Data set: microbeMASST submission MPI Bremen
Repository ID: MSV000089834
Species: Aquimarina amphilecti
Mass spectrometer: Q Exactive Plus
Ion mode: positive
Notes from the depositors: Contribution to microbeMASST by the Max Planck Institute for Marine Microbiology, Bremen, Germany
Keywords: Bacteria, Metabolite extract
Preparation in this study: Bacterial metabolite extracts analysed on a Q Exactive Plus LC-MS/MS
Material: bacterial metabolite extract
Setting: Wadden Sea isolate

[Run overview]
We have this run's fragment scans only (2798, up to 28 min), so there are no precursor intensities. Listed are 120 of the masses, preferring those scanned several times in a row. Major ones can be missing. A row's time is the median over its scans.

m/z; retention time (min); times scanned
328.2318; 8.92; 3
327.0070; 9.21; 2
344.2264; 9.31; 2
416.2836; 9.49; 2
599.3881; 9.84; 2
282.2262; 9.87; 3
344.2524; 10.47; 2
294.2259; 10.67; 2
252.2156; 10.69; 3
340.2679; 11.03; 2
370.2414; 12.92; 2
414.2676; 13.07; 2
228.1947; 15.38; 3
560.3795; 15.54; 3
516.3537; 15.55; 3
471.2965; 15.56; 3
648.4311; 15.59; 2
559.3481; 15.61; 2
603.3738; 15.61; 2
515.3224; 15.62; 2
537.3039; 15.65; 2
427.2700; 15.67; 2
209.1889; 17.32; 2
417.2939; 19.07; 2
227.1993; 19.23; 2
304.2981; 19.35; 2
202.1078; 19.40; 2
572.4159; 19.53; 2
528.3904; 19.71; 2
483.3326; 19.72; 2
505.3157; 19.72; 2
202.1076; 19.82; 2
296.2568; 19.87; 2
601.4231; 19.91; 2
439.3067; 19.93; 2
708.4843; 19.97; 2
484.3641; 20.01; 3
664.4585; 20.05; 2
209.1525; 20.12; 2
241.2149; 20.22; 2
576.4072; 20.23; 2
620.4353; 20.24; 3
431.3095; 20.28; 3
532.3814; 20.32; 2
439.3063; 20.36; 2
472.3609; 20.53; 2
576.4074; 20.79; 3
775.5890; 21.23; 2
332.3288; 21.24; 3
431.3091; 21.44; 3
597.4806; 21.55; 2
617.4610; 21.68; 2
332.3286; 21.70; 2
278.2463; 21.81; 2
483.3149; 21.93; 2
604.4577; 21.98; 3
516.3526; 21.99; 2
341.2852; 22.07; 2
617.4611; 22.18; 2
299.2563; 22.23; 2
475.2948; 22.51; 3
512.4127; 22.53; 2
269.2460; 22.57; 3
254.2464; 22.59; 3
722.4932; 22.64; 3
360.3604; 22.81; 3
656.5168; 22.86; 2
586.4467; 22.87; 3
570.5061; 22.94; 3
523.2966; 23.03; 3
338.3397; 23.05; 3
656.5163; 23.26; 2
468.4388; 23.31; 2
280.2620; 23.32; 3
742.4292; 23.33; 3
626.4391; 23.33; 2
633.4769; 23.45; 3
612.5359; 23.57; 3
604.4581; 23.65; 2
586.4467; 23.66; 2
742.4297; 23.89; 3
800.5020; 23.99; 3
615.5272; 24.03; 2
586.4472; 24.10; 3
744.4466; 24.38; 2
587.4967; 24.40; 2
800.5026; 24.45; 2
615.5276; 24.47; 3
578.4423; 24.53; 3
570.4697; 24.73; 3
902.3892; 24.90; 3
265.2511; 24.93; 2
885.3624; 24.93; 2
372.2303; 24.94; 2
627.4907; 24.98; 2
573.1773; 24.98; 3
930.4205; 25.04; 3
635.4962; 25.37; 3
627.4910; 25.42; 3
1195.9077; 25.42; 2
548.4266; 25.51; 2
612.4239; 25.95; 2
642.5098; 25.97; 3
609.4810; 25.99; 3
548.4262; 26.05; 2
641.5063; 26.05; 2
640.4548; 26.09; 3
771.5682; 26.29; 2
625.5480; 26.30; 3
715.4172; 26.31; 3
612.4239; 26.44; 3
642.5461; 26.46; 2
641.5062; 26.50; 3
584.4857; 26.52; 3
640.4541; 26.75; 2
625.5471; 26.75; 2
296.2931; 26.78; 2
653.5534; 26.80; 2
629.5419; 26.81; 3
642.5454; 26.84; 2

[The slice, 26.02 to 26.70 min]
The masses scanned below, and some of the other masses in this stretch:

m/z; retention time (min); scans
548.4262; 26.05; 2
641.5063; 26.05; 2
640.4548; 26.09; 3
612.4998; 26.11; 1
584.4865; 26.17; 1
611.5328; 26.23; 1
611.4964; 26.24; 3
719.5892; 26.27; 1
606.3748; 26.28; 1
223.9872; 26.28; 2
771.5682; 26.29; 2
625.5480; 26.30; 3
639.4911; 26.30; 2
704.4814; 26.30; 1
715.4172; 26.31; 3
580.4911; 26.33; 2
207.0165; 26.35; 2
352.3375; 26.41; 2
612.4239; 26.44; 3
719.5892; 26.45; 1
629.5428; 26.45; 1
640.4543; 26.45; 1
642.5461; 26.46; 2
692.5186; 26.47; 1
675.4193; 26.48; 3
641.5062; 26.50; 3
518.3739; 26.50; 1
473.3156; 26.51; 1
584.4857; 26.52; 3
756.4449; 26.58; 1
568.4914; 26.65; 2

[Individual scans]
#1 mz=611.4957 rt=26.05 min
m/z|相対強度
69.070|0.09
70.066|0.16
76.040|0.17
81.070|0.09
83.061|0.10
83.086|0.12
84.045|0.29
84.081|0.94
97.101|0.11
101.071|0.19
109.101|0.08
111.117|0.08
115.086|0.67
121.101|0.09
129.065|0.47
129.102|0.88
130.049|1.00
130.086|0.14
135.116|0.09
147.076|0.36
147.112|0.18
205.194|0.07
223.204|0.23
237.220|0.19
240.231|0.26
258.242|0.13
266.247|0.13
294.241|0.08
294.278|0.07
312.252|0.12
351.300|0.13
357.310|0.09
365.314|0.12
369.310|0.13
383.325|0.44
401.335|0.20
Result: Assigned product ions: 130.049 C5H8NO3+, 129.102 C6H13N2O+, 115.086 C5H11N2O+, 84.081 C5H10N+. Likely formula C35H66N2O6 ([M+H]+, ion C35H67N2O6+). Class: Carboxylic acids and derivatives.

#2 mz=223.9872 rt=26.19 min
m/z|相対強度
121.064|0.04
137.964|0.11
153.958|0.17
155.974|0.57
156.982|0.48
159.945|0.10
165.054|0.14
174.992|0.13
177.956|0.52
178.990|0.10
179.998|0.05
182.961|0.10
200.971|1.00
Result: Likely inorganic or metal-containing ion.

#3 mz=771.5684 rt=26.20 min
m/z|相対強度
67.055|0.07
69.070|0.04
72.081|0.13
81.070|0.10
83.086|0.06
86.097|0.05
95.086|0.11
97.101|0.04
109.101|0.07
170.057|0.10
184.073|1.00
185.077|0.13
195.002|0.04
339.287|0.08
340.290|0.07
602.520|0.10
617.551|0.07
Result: Probably PE 38:3, C43H80NO8P, as [M+H]+. What was isolated is the M+1 isotope of that ion.

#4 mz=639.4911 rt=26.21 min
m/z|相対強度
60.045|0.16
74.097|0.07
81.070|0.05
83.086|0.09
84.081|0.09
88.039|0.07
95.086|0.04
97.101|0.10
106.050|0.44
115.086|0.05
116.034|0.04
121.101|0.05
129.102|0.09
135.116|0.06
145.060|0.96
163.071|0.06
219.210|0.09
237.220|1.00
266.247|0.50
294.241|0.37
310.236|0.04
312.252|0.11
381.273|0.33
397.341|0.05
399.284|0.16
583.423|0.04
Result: Assigned ions: 266.247 C17H32NO+, 237.220 C16H29O+, 145.060 C5H9N2O3+, 106.050 C3H8NO3+. Likely formula C36H66N2O7 ([M+H]+, ion C36H67N2O7+).

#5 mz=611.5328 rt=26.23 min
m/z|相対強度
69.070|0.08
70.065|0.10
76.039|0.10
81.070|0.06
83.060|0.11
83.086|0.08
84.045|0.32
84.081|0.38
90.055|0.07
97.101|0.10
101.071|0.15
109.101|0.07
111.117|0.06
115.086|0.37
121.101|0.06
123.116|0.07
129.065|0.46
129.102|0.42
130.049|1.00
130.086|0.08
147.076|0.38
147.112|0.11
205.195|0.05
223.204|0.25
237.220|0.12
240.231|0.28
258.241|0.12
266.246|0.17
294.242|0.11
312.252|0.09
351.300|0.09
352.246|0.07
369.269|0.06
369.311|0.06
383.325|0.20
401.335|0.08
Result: Assigned product ions: 130.049 C5H8NO3+, 129.102 C6H13N2O+, 129.065 C5H9N2O2+. [M+H]+ of C36H70N2O5; probably (3-(tetradecanoyloxy)hexadecanoyl)lysine, CCCCCCCCCCCCCC(=O)OC(CCCCCCCCCCCCC)CC(=O)NC(CCCCN)C(=O)O or a near isomer. Class: Carboxylic acids and derivatives.

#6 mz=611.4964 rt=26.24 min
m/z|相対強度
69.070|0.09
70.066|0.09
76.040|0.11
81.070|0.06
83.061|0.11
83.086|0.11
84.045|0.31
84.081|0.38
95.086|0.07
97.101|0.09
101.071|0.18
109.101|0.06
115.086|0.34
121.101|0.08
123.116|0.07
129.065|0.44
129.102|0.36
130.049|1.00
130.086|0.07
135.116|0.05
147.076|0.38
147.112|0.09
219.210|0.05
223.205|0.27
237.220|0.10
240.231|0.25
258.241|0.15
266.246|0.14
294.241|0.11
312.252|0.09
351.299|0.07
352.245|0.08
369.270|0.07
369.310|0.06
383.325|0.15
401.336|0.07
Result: Likely formula C35H66N2O6 ([M+H]+, ion C35H67N2O6+).
Chance of each structure for C35H66N2O6 [M+H]+: CC(C)CCCCCCCCCCCC(=O)OC(CCCCCCCCCC(C)C)CC(=O)NC(CCC(N)=O)C(=O)O (in silico) 0.08; CCCCCCCCCCCCCC(=O)OC(CCCCCCCCCCCCC)CC(=O)NC(CCC(N)=O)C(=O)O (in silico) 0.03; other 0.89

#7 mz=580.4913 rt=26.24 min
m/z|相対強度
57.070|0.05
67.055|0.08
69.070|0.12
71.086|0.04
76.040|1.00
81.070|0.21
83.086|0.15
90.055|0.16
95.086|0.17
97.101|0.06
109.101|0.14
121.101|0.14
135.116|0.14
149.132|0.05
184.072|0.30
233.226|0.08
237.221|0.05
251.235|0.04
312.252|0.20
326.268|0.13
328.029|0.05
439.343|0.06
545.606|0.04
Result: Fragments: 312.252 C18H34NO3+, 95.086 C7H11+, 90.055 C3H8NO2+, 83.086 C6H11+, 81.070 C6H9+, 76.040 C2H6NO2+. [M+H]+ of C35H65NO5; a weak lead is 2-[9-[(Z)-hexadec-9-enoyl]oxyheptadecanoylamino]acetic acid, CCCCCCC=CCCCCCCCC(=O)OC(CCCCCCCC)CCCCCCCC(=O)NCC(=O)O or something close to it. Class: Carboxylic acids and derivatives.
Chance of each structure for C35H65NO5 [M+H]+: 2-[9-[(Z)-hexadec-9-enoyl]oxyheptadecanoylamino]acetic acid, CCCCCCC=CCCCCCCCC(=O)OC(CCCCCCCC)CCCCCCCC(=O)NCC(=O)O 0.12; 2-[8-[(Z)-heptadec-9-enoyl]oxyhexadecanoylamino]acetic acid, CCCCCCCC=CCCCCCCCC(=O)OC(CCCCCCCC)CCCCCCC(=O)NCC(=O)O 0.07; other 0.81

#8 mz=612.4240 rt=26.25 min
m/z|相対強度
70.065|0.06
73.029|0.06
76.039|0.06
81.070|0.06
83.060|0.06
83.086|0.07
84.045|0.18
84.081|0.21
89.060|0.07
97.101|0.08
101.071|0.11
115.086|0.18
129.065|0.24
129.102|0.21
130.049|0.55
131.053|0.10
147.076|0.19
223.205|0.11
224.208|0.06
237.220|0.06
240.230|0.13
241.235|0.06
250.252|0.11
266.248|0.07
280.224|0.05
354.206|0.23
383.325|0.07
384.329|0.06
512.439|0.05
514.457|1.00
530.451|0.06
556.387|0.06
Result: Likely formula C32H63NO6S ([M+Na]+, ion C32H63NNaO6S+). Another ion of the same compound would help confirm this.

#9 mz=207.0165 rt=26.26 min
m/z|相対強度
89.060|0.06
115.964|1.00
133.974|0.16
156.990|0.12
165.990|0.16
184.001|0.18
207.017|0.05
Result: Likely inorganic or metal-containing ion.

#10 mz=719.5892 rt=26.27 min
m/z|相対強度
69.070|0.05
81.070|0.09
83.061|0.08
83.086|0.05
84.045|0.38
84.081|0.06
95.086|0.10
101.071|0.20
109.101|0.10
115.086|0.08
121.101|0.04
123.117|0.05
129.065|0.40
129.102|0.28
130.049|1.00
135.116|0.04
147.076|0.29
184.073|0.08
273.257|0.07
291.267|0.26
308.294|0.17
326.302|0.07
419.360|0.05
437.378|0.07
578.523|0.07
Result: Peaks explained: 130.049 C5H8NO3+, 129.065 C5H9N2O2+. Best ion formula, uncertain: C43H79N2O6+.
Chance of each structure for C43H78N2O6 [M+H]+: CCCCCCCCC=CCCCCCCCC(=O)OC(CCCCCCCC=CCCCCCCCC)CC(=O)NC(CCC(N)=O)C(=O)O (in silico) 0.11; CCCCCCCCC=CCCCCCCCC(=O)OC(C=CCCCCCCCC)CCCCCCCCC(=O)NC(CCC(N)=O)C(=O)O (in silico) 0.03; CCCCCCC=CCCCCCCCC(=O)OC(CCCC=CCCCCCCCC)CCCCCCCC(=O)NC(CCC(N)=O)C(=O)O (in silico) 0.03; other 0.83

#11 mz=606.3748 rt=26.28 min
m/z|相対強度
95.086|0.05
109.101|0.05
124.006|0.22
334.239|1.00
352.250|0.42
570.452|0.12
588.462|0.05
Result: The ion is C30H57NO9P+. A better scan would help confirm this.

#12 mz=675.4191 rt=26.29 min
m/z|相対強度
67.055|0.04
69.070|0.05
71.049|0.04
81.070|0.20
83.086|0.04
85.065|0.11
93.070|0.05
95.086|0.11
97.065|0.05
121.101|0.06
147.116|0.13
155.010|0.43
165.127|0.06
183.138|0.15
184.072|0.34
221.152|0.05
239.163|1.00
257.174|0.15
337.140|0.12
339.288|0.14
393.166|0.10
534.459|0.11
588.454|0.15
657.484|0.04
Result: Small ions: 147.116 C11H15+, 121.101 C9H13+, 95.086 C7H11+, 85.065 C5H9O+, 81.070 C6H9+. Tentative formulas, best first: C40H60NaO7+, score 0.15.

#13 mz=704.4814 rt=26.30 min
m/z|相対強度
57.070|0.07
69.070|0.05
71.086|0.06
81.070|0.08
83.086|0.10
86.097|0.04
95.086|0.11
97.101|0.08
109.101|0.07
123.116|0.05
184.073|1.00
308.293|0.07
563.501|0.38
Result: Tentatively the lipid PS 31:0 (C37H72NO10P, [M+H-H2O]+).

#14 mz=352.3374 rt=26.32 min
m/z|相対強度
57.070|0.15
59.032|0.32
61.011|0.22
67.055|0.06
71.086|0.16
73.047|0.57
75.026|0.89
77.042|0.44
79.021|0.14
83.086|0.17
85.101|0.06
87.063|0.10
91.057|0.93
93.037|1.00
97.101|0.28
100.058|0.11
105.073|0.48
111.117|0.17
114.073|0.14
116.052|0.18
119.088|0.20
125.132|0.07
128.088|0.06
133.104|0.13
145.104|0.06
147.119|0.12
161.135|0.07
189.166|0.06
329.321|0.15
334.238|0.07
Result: Small ions: 111.117 C8H15+, 97.101 C7H13+, 83.086 C6H11+, 71.086 C5H11+, 57.070 C4H9+.

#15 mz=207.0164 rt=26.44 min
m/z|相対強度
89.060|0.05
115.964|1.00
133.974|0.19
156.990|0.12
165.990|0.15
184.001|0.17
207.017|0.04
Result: Likely inorganic or metal-containing ion.

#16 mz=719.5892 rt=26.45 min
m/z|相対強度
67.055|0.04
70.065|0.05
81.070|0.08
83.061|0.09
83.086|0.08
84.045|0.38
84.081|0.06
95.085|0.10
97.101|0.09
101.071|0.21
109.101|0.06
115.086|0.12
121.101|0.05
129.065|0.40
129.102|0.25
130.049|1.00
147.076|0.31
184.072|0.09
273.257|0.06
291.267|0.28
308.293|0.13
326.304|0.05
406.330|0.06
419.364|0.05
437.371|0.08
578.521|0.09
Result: Peaks explained: 130.049 C5H8NO3+, 129.065 C5H9N2O2+, 84.045 C4H6NO+. Best ion formula, uncertain: C43H79N2O6+.
Chance of each structure for C43H78N2O6 [M+H]+: CCCCCCCCC=CCCCCCCCC(=O)OC(CCCCCCCC=CCCCCCCCC)CC(=O)NC(CCC(N)=O)C(=O)O (in silico) 0.11; CCCCCCCCC=CCCCCCCCC(=O)OC(C=CCCCCCCCC)CCCCCCCCC(=O)NC(CCC(N)=O)C(=O)O (in silico) 0.03; CCCCCCC=CCCCCCCCC(=O)OC(CCCC=CCCCCCCCC)CCCCCCCC(=O)NC(CCC(N)=O)C(=O)O (in silico) 0.03; other 0.83

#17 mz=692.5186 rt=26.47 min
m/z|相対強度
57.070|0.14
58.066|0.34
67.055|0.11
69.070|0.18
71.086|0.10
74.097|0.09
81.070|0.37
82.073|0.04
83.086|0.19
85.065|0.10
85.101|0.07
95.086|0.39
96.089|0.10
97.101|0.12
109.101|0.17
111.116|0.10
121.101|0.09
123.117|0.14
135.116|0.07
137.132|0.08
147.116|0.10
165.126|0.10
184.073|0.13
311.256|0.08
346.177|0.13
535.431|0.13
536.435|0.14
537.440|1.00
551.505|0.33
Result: Fragment formulas: 95.086 C7H11+, 81.070 C6H9+, 58.066 C3H8N+. The ion is C37H75NO8P+. Class: Glycerophospholipids.

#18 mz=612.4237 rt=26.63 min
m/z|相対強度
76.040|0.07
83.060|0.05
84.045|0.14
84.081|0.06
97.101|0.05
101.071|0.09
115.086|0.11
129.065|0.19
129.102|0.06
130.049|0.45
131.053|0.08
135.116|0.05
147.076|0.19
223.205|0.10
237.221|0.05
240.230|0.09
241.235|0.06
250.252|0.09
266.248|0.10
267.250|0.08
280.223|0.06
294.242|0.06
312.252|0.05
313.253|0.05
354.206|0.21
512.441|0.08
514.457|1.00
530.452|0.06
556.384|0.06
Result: [M+Na]+ of C32H63NO6S; a weak lead is CC(C)CCCCCCCCCC=CC(O)C(CS(=O)(=O)O)NC(=O)C(O)CCCCCCCCCCC(C)C or something close to it. Another ion of the same compound would help confirm this.

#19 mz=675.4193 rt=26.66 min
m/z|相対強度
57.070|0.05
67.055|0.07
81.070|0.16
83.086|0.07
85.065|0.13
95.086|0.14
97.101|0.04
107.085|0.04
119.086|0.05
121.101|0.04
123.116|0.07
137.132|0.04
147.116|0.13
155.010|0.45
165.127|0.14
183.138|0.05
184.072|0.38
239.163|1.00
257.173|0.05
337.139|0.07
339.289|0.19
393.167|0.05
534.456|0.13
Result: Small ions: 147.116 C11H15+, 95.086 C7H11+, 85.065 C5H9O+, 81.070 C6H9+, 67.055 C5H7+. Tentative formulas, best first: C35H64O10P+, score 0.45.

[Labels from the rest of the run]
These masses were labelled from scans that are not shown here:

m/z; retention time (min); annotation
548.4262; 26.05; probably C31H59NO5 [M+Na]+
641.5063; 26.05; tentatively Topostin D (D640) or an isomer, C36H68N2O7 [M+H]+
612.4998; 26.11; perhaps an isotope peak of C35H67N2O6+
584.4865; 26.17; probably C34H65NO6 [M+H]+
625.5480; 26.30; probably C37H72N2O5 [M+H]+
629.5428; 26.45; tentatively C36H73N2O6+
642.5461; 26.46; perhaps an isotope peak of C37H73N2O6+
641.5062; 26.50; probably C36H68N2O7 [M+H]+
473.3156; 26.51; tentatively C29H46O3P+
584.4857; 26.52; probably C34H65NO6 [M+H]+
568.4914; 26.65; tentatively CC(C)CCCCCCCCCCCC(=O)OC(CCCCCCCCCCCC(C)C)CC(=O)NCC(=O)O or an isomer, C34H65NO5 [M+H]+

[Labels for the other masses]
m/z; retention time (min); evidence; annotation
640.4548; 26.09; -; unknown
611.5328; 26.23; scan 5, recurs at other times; likely (3-(tetradecanoyloxy)hexadecanoyl)lysine or an isomer, C36H70N2O5 [M+H]+ (perhaps background, or a peak's tail)
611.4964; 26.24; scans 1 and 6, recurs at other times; probably C35H66N2O6 [M+H]+ (perhaps background, or a peak's tail)
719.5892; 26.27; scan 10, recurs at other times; tentatively C43H79N2O6+ (perhaps background, or a peak's tail)
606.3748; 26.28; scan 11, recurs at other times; probably C30H57NO9P+ (perhaps background, or a peak's tail)
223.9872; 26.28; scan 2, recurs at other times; probably an inorganic or metal-containing ion (perhaps background, or a peak's tail)
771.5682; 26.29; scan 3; perhaps an isotope peak of C43H81NO8P+
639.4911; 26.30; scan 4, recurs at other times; probably C36H66N2O7 [M+H]+ (perhaps background, or a peak's tail)
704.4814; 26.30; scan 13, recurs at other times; tentatively PS 31:0, C37H72NO10P [M+H-H2O]+ (perhaps background, or a peak's tail)
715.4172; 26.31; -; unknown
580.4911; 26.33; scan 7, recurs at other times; tentatively 2-[9-[(Z)-hexadec-9-enoyl]oxyheptadecanoylamino]acetic acid or an isomer, C35H65NO5 [M+H]+ (perhaps background, or a peak's tail)
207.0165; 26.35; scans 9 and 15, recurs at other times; probably an inorganic or metal-containing ion (perhaps background, or a peak's tail)
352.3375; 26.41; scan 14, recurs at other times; unknown (perhaps background, or a peak's tail)
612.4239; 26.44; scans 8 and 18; tentatively CC(C)CCCCCCCCCC=CC(O)C(CS(=O)(=O)O)NC(=O)C(O)CCCCCCCCCCC(C)C or an isomer, C32H63NO6S [M+Na]+
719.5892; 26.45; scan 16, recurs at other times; tentatively C43H79N2O6+ (perhaps background, or a peak's tail)
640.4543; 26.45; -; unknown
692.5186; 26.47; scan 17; C37H75NO8P+
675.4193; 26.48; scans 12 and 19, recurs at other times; unknown (perhaps background, or a peak's tail)
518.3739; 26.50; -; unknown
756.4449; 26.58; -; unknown